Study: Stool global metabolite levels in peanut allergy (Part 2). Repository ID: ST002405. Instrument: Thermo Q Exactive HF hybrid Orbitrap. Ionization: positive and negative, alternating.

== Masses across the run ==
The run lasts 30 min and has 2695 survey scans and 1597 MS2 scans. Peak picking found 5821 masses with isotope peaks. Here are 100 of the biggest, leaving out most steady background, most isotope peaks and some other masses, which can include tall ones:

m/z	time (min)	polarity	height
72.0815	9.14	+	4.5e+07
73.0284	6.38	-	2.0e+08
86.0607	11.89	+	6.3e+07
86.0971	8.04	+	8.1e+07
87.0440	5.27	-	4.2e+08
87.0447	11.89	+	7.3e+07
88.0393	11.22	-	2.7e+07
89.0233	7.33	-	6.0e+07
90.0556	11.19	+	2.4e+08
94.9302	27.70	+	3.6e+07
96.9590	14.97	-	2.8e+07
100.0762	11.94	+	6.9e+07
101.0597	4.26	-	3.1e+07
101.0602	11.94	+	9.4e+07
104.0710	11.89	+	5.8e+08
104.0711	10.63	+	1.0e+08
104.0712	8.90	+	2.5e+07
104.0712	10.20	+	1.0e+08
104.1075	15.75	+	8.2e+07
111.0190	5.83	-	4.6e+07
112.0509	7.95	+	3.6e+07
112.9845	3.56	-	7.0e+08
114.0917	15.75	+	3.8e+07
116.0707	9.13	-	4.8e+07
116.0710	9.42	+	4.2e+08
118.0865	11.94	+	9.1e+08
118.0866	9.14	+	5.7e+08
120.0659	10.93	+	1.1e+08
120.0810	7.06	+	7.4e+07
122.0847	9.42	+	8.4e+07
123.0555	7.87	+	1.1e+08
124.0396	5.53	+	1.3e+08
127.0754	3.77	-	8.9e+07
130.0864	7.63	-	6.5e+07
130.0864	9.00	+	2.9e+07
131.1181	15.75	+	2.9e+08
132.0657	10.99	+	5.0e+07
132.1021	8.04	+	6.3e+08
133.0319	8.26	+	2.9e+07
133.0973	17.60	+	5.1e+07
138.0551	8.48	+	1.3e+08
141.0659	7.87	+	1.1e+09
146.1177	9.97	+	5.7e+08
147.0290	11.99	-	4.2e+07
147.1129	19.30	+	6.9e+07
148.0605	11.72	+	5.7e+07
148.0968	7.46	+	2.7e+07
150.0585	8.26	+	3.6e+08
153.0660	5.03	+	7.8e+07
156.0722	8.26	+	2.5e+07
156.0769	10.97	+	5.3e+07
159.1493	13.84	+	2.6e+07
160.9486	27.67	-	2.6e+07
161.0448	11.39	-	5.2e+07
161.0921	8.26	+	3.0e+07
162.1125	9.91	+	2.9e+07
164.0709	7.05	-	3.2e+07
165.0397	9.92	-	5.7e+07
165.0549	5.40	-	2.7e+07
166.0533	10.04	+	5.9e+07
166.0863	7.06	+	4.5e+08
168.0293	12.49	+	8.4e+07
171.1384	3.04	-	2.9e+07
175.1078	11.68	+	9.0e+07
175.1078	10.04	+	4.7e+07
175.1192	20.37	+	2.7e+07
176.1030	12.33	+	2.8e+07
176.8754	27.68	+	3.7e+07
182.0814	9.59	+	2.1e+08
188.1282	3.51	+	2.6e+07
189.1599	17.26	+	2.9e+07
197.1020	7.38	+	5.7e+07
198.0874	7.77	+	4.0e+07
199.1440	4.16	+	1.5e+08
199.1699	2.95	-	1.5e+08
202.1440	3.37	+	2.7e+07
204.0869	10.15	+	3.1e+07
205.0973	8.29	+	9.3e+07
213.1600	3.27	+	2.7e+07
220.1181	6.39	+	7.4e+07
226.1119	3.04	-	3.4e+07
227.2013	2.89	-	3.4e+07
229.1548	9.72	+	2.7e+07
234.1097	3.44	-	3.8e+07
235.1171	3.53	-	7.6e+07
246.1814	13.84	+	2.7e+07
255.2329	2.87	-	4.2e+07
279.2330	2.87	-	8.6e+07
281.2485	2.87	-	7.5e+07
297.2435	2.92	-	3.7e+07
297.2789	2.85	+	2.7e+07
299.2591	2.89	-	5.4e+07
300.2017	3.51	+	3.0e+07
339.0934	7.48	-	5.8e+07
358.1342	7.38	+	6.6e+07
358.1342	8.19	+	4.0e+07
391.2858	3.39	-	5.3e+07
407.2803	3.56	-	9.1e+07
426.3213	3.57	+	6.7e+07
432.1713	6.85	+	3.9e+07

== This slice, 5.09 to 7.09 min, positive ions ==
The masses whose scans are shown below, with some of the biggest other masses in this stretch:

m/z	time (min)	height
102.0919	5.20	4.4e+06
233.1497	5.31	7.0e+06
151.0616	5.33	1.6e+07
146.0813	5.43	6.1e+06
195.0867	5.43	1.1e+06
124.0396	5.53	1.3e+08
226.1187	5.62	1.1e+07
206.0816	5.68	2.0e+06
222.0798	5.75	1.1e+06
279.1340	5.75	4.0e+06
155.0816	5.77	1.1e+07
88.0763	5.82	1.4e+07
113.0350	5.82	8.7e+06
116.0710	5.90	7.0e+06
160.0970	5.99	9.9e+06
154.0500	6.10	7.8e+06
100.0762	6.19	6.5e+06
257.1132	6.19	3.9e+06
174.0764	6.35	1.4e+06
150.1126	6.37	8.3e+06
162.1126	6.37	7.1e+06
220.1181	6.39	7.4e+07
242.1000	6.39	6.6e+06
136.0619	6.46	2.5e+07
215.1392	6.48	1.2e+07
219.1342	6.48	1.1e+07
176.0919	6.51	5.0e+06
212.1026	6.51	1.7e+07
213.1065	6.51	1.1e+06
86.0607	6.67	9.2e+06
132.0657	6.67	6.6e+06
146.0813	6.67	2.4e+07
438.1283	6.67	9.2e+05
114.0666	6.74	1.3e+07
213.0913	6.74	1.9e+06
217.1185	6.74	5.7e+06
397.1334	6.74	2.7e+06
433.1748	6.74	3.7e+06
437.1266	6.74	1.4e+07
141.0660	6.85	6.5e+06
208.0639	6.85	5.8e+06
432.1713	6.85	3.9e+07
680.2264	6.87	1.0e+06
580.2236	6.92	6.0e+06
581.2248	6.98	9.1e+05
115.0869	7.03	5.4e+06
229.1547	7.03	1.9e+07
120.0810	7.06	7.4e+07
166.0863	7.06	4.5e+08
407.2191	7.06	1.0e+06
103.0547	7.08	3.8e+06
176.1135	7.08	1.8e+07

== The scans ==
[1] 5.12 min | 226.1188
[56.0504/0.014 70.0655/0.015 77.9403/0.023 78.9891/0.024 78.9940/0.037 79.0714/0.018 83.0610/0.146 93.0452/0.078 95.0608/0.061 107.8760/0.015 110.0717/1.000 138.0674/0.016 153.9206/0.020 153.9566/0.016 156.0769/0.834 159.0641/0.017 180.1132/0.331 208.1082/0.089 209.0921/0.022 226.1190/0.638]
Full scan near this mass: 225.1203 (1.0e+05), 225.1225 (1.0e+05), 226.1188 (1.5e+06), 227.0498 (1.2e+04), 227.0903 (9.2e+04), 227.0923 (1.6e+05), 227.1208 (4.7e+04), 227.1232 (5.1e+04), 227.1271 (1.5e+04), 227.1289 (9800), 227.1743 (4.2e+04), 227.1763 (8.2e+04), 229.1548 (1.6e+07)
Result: Assigned ions: 180.1132 C9H14N3O+, 156.0769 C6H10N3O2+, 110.0717 C5H8N3+, 83.0610 C4H7N2+. Ion C10H16N3O3+, likely [M+H]+ of C10H15N3O3; structure open. Confidence 1.00.

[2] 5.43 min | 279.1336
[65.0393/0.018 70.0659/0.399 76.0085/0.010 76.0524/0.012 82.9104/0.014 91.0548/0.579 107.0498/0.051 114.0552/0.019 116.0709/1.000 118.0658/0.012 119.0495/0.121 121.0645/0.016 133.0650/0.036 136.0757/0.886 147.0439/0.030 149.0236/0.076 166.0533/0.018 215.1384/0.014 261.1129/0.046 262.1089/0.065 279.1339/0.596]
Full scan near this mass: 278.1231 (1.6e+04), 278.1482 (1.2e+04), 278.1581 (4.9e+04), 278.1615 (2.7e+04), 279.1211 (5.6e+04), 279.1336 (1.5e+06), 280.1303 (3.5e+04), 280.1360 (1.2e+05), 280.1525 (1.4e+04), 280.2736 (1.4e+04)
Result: Marker ions: 136.0757 tyrosine immonium. Neutral formula C14H18N2O4 ([M+H]+); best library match tyrosyl-proline, SMILES NC(Cc1ccc(O)cc1)C(=O)N1CCCC1C(=O)O.

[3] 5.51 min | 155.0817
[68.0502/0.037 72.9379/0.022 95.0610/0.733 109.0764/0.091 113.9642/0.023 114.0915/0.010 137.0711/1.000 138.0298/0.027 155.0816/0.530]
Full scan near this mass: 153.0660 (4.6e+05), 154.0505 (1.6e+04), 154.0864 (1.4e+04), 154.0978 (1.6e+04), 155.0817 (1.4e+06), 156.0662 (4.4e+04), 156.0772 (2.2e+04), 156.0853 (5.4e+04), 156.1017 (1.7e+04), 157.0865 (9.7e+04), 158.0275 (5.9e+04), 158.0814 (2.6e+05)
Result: Fragment formulas: 137.0711 C7H9N2O+, 95.0610 C5H7N2+. Ion C7H11N2O2+, likely [M+H]+ of C7H10N2O2; structure open. Confidence 0.99.
Ranked candidates for C7H10N2O2 [M+H]+:
  3-(1-methylimidazol-4-yl)propanoic acid, Cn1cnc(CCC(=O)O)c1, p=0.23
  not listed, p=0.77

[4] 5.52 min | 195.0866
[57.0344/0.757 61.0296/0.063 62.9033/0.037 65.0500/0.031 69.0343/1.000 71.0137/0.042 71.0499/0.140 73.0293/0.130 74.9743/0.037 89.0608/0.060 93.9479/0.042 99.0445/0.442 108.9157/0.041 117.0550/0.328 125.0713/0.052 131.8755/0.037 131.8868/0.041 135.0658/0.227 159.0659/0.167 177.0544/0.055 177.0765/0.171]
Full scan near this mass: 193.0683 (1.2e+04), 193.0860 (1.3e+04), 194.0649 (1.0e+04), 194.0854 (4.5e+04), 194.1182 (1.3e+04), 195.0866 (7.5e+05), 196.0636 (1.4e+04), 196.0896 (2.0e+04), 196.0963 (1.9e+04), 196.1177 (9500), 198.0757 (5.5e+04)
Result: Assigned product ions: 177.0765 C7H13O5+, 135.0658 C5H11O4+, 117.0550 C5H9O3+, 99.0445 C5H7O2+, 69.0343 C4H5O+, 57.0344 C3H5O+. Ion C7H15O6+, likely [M+H]+ of C7H14O6; structure open. Confidence 0.97.
Ranked candidates for C7H14O6 [M+H]+:
  [(2S,3S,4R)-2,3,4,5-tetrahydroxypentyl] acetate, CC(=O)OCC(O)C(O)C(O)CO, p=0.31
  OCC1COC(C(O)CO)C(O)O1, p=0.13
  1,2,4,5-tetrahydroxypentan-3-yl acetate, CC(=O)OC(C(O)CO)C(O)CO, p=0.05
  not listed, p=0.51

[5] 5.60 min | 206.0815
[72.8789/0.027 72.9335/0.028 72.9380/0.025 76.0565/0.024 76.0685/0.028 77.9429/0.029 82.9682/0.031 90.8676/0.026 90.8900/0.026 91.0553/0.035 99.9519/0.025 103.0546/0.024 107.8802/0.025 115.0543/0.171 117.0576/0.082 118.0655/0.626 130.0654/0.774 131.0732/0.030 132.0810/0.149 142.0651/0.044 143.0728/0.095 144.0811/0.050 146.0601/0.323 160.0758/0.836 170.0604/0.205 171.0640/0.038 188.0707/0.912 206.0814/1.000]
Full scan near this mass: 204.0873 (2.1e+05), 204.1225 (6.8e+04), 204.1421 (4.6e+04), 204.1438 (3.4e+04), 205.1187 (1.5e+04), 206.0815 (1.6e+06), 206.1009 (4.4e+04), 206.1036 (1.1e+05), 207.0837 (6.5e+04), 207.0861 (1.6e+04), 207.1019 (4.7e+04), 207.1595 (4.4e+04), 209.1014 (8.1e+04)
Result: Assigned product ions: 188.0707 C11H10NO2+, 170.0604 C11H8NO+, 160.0758 C10H10NO+, 146.0601 C9H8NO+, 130.0654 C9H8N+, 118.0655 C8H8N+. [M+H]+ of Indolelactic acid (C11H11NO3); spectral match. O=C(O)C(O)Cc1c[nH]c2ccccc12. Compound class: Indoles and derivatives.

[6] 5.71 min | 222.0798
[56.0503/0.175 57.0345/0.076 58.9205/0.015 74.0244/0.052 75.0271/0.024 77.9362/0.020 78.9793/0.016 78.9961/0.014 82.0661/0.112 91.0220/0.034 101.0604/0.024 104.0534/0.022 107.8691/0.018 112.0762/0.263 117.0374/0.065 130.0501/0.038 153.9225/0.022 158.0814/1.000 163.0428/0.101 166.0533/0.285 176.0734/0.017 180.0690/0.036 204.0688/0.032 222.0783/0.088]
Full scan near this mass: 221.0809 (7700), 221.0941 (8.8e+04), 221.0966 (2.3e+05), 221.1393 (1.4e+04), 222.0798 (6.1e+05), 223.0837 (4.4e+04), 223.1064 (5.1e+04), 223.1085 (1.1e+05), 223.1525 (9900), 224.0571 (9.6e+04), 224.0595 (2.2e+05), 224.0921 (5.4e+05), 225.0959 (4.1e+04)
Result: Assigned product ions: 166.0533 C5H12NO3S+, 158.0814 C7H12NO3+. Ion C8H16NO4S+, likely [M+H]+ of C8H15NO4S; structure open. Confidence 0.97.
Ranked candidates for C8H15NO4S [M+H]+:
  CCC(=O)NC(CCS(C)=O)C(=O)O (in silico), p=0.20
  not listed, p=0.80

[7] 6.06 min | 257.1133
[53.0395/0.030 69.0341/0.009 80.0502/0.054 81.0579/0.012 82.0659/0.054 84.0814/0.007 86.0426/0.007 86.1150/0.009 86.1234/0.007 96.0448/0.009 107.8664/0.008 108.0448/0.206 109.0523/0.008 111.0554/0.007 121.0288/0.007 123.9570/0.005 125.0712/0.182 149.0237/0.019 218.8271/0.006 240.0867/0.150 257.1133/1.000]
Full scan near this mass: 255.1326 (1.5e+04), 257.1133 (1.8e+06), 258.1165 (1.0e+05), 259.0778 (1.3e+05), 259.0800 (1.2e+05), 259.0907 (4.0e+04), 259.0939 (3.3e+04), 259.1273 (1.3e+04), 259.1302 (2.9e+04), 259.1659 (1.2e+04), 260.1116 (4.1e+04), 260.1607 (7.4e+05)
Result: Fragment formulas: 240.0867 C11H14NO5+, 125.0712 C6H9N2O+, 108.0448 C6H6NO+, 82.0659 C5H8N+, 80.0502 C5H6N+, 53.0395 C4H5+. Ion C11H17N2O5+, likely [M+H]+ of C11H16N2O5; structure open. Confidence 0.75.
Ranked candidates for C11H16N2O5 [M+H]+:
  1-(beta-Ribofuranosyl)-1,4-dihydronicotinamide, NC(=O)C1=CN(C2OC(CO)C(O)C2O)C=CC1, p=0.49
  not listed, p=0.51

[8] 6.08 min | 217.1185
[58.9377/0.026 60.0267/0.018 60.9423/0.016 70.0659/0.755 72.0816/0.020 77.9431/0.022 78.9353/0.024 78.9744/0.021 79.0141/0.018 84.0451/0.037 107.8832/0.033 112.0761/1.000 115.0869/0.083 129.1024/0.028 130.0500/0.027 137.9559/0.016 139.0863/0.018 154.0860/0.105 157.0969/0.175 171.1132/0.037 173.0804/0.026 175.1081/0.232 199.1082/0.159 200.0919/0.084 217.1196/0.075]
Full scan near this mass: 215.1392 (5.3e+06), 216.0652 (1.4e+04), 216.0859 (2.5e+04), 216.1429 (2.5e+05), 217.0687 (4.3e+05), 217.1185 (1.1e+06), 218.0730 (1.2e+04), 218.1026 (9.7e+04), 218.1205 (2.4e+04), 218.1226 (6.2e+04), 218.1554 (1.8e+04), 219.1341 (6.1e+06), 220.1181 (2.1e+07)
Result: Fragments: 199.1082 C9H15N2O3+, 175.1081 C7H15N2O3+, 157.0969 C7H13N2O2+, 154.0860 C8H12NO2+, 112.0761 C6H10NO+, 70.0659 C4H8N+. Ion formula C9H17N2O4+; adduct and structure open. Confidence 1.00. Likely class: Carboxylic acids and derivatives.

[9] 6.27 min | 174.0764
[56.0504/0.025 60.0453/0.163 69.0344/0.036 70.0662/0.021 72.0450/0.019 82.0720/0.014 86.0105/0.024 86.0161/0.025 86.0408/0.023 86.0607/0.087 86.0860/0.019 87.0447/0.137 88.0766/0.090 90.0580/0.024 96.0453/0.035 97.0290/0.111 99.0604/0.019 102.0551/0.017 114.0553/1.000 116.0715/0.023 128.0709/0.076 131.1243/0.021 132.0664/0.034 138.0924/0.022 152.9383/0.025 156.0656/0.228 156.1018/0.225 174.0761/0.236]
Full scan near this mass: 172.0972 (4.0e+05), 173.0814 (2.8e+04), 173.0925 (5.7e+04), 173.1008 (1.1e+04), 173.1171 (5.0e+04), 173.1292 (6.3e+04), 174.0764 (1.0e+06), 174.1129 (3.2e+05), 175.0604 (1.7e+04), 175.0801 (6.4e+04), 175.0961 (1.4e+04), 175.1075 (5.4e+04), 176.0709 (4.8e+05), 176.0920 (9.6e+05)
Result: Assigned product ions: 156.0656 C7H10NO3+, 114.0553 C5H8NO2+, 97.0290 C5H5O2+, 88.0766 C4H10NO+, 87.0447 C4H7O2+, 60.0453 C2H6NO+. Ion formula C7H12NO4+; adduct and structure open. Confidence 0.99.

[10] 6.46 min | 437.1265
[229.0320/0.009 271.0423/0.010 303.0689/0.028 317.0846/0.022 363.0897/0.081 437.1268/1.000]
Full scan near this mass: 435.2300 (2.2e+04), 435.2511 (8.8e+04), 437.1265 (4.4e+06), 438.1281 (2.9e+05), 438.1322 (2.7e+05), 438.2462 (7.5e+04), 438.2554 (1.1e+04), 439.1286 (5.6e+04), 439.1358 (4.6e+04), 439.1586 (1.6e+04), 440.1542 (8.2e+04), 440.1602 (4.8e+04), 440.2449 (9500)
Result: Assigned ions: 363.0897 C12H20NaO11+, 317.0846 C11H18NaO9+, 303.0689 C10H16NaO9+. Ion C15H26NaO13+, likely [M+Na]+ of C15H26O13; structure open. Confidence 0.73.
Ranked candidates for C15H26O13 [M+Na]+:
  O=C(CC(O)(CC(=O)OCC(O)CO)C(=O)OCC(O)CO)OCC(O)CO, p=0.45
  not listed, p=0.55

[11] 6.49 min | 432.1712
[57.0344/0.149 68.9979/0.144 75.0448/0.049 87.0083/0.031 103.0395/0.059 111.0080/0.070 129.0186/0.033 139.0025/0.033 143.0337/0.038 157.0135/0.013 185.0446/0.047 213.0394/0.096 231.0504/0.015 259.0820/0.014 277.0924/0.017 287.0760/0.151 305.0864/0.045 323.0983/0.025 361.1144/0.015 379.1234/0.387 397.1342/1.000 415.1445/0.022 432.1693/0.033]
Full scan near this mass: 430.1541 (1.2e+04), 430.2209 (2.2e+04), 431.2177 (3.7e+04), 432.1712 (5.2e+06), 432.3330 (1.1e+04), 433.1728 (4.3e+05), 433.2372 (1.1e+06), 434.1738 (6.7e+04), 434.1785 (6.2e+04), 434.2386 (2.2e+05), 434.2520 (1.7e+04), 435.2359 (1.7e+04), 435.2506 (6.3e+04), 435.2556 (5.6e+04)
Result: Mass differences fit H2O + NH3 to 397.1342. Assigned product ions: 397.1342 C15H25O12+, 379.1234 C15H23O11+, 287.0760 C12H15O8+. [M+NH4]+ of C15H26O13; best candidate, uncertain: O=C(CC(O)(CC(=O)OCC(O)CO)C(=O)OCC(O)CO)OCC(O)CO. Confidence 0.68.
Ranked candidates for C15H26O13 [M+NH4]+:
  O=C(CC(O)(CC(=O)OCC(O)CO)C(=O)OCC(O)CO)OCC(O)CO, p=0.68
  not listed, p=0.32

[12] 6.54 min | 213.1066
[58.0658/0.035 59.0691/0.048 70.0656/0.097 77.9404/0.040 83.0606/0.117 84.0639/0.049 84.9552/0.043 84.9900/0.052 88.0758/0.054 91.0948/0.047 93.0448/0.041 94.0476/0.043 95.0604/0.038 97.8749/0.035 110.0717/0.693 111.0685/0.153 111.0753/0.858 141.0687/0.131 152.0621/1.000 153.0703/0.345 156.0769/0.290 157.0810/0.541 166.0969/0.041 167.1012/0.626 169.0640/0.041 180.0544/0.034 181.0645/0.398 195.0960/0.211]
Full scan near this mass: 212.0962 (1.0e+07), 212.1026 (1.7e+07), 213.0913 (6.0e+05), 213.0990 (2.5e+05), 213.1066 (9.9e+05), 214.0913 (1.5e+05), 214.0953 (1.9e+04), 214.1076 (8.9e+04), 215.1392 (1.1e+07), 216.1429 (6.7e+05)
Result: Mass differences fit H2O to 195.0960, CH2O2 to 167.1012. Ion formula C9H14N3O3+; adduct and structure open. What was isolated is the M+1 isotope of that ion.

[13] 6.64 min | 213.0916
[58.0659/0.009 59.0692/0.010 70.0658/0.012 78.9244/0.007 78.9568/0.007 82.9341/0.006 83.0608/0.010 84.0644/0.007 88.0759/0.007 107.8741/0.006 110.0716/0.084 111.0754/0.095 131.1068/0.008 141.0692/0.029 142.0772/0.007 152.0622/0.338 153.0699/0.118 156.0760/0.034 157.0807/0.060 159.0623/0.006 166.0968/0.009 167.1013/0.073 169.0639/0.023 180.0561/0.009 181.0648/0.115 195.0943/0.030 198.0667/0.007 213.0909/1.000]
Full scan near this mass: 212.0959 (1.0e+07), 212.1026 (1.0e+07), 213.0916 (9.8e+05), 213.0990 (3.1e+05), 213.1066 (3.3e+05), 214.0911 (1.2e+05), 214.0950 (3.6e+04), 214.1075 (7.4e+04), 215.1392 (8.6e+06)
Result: Fragment formulas: 181.0648 C13H9O+, 153.0699 C12H9+. Ion formula C14H13O2+; adduct and structure open. Confidence 0.99.
Ranked candidates:
  Kawain, COC1=CC(=O)OC(C=Cc2ccccc2)C1 as [M+H-H2O]+, p=0.28
  methyl 4-phenylbenzoate, COC(=O)c1ccc(-c2ccccc2)cc1 as [M+H]+, p=0.05
  not listed, p=0.67

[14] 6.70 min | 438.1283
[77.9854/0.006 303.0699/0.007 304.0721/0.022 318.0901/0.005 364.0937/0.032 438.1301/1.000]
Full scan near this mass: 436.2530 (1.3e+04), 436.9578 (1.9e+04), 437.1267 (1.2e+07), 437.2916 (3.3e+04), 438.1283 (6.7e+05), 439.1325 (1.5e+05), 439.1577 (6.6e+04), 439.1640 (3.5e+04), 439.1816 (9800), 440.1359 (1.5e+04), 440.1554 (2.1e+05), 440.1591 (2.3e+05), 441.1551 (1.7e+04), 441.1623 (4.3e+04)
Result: Tentative composition C15H26NaO13+. What was isolated is the M+1 isotope of that ion.

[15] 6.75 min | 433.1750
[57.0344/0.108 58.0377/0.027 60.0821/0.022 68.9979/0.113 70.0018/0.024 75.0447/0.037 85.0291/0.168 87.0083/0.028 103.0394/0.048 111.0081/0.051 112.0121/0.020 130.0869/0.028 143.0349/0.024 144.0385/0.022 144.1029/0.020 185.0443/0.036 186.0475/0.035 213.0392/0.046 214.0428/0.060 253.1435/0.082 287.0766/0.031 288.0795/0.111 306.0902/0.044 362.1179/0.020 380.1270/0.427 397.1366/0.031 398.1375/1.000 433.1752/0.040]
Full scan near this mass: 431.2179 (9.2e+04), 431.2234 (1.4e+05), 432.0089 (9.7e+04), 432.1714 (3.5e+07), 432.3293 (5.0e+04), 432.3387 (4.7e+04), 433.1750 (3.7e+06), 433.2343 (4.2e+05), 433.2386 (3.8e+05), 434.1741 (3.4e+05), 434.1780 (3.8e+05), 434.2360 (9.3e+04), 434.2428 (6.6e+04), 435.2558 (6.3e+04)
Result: Mass differences fit H2O + NH3 to 398.1375. Tentative composition C15H30NO13+. What was isolated is the M+1 isotope of that ion.

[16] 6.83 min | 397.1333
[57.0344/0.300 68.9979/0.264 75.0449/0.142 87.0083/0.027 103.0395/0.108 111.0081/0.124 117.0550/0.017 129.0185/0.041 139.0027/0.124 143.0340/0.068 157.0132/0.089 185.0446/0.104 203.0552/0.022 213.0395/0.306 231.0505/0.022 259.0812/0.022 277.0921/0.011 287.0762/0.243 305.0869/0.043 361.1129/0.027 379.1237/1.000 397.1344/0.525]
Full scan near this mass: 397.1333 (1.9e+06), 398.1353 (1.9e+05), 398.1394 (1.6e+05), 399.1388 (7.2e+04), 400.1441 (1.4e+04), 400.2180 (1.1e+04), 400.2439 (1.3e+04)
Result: Assigned product ions: 379.1237 C15H23O11+, 287.0762 C12H15O8+, 213.0395 C9H9O6+, 75.0449 C3H7O2+, 68.9979 C3HO2+, 57.0344 C3H5O+. Formula only (level 4): ion C15H25O12+; adduct uncertain.

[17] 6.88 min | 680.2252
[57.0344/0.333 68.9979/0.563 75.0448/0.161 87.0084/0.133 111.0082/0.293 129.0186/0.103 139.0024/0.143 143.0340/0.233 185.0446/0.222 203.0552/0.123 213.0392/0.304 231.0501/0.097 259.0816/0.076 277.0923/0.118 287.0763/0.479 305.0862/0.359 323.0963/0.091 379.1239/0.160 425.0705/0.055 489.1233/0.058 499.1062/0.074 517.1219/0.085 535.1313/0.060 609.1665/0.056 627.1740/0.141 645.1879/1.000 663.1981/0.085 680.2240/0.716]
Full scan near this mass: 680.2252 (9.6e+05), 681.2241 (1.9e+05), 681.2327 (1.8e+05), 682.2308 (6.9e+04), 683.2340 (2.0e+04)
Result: Fragments: 645.1879 C24H37O20+, 287.0763 C12H15O8+, 68.9979 C3HO2+. Ion C24H42NO21+, likely [M+NH4]+ of C24H38O21; structure open. Confidence 0.96.

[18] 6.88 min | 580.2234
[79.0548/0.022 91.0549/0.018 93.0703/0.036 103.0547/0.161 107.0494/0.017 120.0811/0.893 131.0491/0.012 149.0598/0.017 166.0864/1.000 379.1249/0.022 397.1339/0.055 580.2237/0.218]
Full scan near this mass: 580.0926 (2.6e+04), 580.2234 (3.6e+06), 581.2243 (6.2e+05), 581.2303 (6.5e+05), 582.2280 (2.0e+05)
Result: Assigned product ions: 166.0864 C9H12NO2+, 103.0547 C8H7+. The ion is best explained as C24H38NO15+.

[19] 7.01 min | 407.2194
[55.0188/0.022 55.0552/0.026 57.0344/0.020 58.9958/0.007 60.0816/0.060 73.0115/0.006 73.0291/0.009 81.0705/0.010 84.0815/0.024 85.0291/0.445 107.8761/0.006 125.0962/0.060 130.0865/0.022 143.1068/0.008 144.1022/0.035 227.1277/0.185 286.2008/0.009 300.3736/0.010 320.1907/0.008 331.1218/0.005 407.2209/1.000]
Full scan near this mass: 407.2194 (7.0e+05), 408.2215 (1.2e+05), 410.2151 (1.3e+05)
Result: Assigned product ions: 227.1277 C12H19O4+, 144.1022 C7H14NO2+, 125.0962 C8H13O+, 85.0291 C4H5O2+, 60.0816 C3H10N+, 55.0552 C4H7+. Ion C18H35N2O6S+, likely [M+H]+ of C18H34N2O6S; structure open. Confidence 0.91.
Ranked candidates for C18H34N2O6S [M+H]+:
  CCCCCC(CC(=O)OC(CC(=O)[O-])C[N+](C)(C)C)SCC(N)C(=O)O (in silico), p=0.19
  not listed, p=0.81

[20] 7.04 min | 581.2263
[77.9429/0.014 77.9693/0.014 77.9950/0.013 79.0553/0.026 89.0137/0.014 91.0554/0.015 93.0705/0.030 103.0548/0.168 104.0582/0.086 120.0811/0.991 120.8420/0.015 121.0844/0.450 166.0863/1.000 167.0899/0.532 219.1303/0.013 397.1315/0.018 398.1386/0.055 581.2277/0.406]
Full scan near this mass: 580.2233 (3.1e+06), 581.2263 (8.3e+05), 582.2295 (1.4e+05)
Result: Small ions: 120.0811 C8H10N+, 103.0548 C8H7+. Commonly read as 120.0811 (phenylalanine immonium), though other structures fit.

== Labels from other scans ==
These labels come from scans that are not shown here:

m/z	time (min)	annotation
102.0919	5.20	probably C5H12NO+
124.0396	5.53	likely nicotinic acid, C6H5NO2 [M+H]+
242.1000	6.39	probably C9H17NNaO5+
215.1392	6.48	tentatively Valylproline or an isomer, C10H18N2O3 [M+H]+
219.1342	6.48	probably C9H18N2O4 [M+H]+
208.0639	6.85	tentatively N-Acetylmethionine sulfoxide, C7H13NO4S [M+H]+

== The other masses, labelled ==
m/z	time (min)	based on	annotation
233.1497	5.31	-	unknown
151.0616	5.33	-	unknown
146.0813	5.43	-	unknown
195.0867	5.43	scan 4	probably C7H14O6 [M+H]+
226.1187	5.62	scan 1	probably C10H15N3O3 [M+H]+
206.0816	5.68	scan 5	putatively Indolelactic acid, C11H11NO3 [M+H]+
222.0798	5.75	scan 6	probably C8H15NO4S [M+H]+
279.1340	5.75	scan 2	putatively tyrosyl-proline, C14H18N2O4 [M+H]+
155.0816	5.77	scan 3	probably C7H10N2O2 [M+H]+
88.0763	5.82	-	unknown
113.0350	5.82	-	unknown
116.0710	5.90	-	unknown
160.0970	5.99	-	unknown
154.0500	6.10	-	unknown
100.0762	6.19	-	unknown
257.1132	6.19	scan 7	probably C11H16N2O5 [M+H]+
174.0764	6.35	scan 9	C7H12NO4+
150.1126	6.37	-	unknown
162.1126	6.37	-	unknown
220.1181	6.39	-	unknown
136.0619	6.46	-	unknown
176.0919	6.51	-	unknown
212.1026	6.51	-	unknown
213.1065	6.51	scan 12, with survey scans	probably an isotope peak of 212.1026
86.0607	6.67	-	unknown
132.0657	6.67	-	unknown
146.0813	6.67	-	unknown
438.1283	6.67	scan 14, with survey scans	probably an isotope peak of 437.1266
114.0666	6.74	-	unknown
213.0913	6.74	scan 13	C14H13O2+
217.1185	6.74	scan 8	C9H17N2O4+
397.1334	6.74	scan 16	C15H25O12+
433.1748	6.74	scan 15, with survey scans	probably an isotope peak of 432.1713
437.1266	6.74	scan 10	probably C15H26O13 [M+Na]+
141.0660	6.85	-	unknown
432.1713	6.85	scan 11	tentatively O=C(CC(O)(CC(=O)OCC(O)CO)C(=O)OCC(O)CO)OCC(O)CO, C15H26O13 [M+NH4]+
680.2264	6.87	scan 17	probably C24H38O21 [M+NH4]+
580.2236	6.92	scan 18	C24H38NO15+
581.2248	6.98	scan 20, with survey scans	probably an isotope peak of 580.2236
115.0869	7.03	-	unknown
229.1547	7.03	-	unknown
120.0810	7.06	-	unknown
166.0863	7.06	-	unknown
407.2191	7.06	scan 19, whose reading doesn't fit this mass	unknown
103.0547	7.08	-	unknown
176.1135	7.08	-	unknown